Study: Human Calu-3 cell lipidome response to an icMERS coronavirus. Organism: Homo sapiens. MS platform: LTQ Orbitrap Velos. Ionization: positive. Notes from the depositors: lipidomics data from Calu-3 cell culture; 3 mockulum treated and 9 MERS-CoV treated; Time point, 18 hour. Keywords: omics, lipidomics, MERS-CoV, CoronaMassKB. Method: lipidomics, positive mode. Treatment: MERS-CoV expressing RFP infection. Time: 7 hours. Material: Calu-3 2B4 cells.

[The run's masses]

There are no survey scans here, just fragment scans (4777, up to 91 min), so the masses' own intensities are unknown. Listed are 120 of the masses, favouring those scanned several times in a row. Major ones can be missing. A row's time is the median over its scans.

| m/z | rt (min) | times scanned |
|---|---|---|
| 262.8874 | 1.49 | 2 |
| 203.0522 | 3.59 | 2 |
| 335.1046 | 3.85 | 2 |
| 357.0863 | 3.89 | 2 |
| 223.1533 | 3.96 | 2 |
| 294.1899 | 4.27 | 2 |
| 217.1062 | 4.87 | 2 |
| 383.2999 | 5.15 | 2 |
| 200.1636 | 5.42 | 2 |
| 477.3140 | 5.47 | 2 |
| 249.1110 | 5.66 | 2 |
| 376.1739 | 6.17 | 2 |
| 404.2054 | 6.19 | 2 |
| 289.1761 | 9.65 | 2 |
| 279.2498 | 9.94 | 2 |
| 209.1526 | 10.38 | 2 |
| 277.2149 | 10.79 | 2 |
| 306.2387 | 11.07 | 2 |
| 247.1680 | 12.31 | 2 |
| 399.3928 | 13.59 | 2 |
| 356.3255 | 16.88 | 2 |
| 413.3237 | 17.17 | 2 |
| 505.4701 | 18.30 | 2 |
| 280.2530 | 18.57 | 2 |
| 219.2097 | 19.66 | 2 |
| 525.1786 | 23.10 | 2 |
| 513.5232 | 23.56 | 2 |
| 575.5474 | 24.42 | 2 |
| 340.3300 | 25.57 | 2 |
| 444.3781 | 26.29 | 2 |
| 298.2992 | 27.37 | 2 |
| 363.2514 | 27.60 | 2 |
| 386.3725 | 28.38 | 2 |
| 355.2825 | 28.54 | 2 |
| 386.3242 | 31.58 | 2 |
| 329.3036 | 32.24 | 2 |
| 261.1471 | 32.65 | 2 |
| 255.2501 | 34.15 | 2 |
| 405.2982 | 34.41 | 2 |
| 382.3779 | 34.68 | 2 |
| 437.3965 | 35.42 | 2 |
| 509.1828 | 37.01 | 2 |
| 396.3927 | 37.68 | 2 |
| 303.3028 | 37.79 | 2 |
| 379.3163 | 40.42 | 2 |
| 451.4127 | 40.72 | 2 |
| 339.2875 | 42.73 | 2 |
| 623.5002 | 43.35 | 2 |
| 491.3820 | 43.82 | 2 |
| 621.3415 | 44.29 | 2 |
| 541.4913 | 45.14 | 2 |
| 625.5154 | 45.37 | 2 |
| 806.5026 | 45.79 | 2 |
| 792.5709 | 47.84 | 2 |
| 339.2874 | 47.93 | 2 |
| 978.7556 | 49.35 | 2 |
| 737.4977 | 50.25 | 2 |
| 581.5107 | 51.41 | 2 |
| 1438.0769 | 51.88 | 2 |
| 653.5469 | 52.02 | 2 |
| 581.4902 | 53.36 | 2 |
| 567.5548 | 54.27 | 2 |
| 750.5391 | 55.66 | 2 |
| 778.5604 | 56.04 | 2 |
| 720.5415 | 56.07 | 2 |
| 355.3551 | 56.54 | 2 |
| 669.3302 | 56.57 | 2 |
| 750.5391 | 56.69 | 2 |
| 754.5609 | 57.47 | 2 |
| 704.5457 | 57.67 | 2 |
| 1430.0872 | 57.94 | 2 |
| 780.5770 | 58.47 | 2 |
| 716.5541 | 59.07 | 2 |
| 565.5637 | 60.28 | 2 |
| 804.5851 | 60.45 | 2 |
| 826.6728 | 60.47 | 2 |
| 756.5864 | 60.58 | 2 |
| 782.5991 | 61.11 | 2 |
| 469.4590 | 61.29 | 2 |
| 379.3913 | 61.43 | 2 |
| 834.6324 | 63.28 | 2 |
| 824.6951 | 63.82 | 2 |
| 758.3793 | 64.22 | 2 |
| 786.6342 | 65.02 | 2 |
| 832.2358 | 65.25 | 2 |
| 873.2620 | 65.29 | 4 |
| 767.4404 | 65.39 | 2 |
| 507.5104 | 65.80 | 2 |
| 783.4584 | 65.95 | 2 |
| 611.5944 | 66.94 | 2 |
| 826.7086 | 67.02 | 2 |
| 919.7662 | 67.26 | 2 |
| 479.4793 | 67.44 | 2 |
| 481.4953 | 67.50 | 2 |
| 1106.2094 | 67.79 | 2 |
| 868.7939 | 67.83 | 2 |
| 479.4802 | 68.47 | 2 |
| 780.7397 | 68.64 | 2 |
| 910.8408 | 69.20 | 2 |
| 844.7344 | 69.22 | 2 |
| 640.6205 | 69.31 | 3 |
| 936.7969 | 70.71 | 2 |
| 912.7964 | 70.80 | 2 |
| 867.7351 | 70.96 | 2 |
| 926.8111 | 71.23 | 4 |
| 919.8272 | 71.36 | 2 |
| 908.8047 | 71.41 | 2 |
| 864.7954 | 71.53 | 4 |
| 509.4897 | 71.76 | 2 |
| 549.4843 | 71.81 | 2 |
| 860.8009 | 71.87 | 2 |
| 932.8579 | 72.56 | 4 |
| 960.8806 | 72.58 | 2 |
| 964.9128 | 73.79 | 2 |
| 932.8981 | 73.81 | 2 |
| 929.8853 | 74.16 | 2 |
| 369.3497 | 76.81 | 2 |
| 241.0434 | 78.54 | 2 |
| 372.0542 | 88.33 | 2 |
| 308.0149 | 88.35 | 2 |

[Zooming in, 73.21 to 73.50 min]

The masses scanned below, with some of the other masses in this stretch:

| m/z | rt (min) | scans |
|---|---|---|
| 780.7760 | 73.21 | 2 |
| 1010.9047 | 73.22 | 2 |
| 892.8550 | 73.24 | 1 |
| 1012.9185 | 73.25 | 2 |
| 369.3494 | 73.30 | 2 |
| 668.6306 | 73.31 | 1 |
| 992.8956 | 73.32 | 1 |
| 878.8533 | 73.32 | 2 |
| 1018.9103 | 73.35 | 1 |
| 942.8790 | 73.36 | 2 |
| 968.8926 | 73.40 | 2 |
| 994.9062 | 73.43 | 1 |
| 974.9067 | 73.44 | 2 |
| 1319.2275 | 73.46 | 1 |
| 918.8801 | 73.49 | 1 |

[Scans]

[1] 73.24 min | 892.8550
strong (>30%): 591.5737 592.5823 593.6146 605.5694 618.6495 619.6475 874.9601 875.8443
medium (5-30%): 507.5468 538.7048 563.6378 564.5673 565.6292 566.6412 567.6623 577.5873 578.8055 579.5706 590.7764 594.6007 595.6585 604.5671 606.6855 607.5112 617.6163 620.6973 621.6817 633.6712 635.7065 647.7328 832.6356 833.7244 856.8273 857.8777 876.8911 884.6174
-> Tentative composition C57H112NO5+. The selected precursor is its M+2 isotope peak.

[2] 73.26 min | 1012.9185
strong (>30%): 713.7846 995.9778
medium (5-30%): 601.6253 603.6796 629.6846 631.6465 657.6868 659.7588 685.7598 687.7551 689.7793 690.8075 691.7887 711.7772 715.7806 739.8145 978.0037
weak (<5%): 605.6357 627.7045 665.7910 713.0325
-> Ion formula C65H122NO6+; adduct and structure open. A better scan would help confirm this.

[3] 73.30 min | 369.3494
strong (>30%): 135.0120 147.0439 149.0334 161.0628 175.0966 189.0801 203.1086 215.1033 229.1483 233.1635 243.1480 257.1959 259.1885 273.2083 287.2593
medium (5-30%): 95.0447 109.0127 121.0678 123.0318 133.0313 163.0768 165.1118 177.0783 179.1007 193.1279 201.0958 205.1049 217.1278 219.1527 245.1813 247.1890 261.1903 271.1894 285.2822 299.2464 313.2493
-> Ion formula C27H45+; adduct and structure open. A better scan would help confirm this. Much of the strong signal is not assigned to this ion.

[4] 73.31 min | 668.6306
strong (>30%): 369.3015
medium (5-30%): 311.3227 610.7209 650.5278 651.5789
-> Tentative composition C45H82NO2+. A better scan would help confirm this. Estimated probability 0.83.
Fragment ions: 369.3015 C25H39NO+•

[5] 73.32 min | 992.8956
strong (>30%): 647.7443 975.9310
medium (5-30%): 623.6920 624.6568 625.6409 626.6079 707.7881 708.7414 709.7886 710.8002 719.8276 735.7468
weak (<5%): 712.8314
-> Tentative composition C65H118NO5+. A better scan would help confirm this.

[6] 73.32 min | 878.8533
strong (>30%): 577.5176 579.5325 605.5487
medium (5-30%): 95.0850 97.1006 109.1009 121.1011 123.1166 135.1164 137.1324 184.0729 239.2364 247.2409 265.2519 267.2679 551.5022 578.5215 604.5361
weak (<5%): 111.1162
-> By mass alone: 137.1324 C10H17+, 135.1164 C10H15+, 123.1166 C9H15+, 121.1011 C9H13+, 109.1009 C8H13+, 97.1006 C7H13+, 95.0850 C7H11+.

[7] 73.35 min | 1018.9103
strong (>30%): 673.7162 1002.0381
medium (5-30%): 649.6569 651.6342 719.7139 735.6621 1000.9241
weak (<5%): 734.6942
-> Tentative composition C67H120NO5+. A better scan would help confirm this.

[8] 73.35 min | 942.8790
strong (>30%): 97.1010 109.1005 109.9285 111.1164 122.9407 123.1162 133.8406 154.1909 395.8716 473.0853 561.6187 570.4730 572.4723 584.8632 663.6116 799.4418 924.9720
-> Tentative composition C61H116NO5+. A better scan would help confirm this.

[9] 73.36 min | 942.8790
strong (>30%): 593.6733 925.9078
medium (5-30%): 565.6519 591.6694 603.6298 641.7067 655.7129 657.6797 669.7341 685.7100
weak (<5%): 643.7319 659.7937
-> Tentative composition C61H116NO5+. A better scan would help confirm this.

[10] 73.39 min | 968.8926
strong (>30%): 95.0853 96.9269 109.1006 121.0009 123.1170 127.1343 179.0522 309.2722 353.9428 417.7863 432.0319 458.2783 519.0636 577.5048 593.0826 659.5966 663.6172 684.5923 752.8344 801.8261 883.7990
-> Tentative composition C63H118NO5+. A better scan would help confirm this. Estimated probability 0.72.
Fragment ions: 95.0853 C7H11+; 109.1006 C8H13+; 123.1170 C9H15+; 577.5048 C36H67NO4+•; 659.5966 C43H79O4+; 684.5923 C44H78NO4+; 883.7990 C57H105NO5+•

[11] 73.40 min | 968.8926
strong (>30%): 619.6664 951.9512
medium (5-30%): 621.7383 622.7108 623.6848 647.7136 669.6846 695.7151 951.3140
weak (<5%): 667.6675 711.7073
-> Tentative composition C63H118NO5+. A better scan would help confirm this.

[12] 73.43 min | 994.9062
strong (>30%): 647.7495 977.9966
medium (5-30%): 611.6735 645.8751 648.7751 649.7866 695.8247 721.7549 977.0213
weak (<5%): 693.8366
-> Tentative composition C65H120NO5+. Another ion of the same compound would help confirm this.

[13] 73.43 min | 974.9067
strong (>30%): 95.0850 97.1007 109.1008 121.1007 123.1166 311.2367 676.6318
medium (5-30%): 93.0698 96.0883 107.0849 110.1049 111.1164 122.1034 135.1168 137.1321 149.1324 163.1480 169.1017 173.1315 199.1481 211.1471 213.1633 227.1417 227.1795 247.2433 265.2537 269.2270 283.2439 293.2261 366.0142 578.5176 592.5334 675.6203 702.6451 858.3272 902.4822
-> Tentative composition C62H120NO6+.
Fragment ions: 93.0698 C7H9+; 95.0850 C7H11+; 97.1007 C7H13+; 107.0849 C8H11+; 109.1008 C8H13+; 111.1164 C8H15+; 121.1007 C9H13+; 123.1166 C9H15+; 135.1168 C10H15+; 137.1321 C10H17+; 149.1324 C11H17+; 163.1480 C12H19+; 169.1017 C13H13+; 173.1315 C13H17+; 199.1481 C15H19+; 211.1471 C16H19+; 213.1633 C16H21+; 227.1795 C17H23+; 269.2270 C20H29+; 293.2261 C22H29+; 311.2367 C22H31O+

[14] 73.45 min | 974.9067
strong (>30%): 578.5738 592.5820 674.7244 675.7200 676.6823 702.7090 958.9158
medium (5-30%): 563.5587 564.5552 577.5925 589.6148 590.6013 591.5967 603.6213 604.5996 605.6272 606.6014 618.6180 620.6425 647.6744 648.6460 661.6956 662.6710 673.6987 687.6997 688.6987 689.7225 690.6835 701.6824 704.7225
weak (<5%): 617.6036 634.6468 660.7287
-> Tentative composition C62H120NO6+.

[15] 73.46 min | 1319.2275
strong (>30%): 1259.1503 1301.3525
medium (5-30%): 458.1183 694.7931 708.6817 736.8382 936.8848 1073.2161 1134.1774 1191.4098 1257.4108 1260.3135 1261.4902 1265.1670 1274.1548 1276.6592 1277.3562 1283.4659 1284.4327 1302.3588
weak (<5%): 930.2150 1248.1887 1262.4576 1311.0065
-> Tentative composition C90H160NO4+. Another ion of the same compound would help confirm this.

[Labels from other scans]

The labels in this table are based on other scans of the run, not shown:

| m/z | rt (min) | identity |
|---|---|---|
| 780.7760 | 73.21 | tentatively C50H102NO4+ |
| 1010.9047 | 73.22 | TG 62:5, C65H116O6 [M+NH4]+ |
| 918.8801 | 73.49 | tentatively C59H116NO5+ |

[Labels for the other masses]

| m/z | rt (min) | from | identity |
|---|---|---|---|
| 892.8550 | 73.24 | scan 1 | perhaps an isotope peak of C57H112NO5+ |
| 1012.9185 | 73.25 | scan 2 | probably C65H122NO6+ |
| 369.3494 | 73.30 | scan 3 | probably C27H45+ (the spectrum may be mixed) |
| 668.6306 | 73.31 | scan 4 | tentatively C45H82NO2+ |
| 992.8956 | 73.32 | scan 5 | tentatively C65H118NO5+ |
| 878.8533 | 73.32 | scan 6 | unknown |
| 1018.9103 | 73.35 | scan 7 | tentatively C67H120NO5+ |
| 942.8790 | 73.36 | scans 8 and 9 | tentatively C61H116NO5+ |
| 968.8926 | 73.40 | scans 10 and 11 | tentatively C63H118NO5+ |
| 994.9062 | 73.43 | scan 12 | tentatively C65H120NO5+ |
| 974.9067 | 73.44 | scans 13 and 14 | tentatively C62H120NO6+ |
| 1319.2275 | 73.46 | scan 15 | tentatively C90H160NO4+ |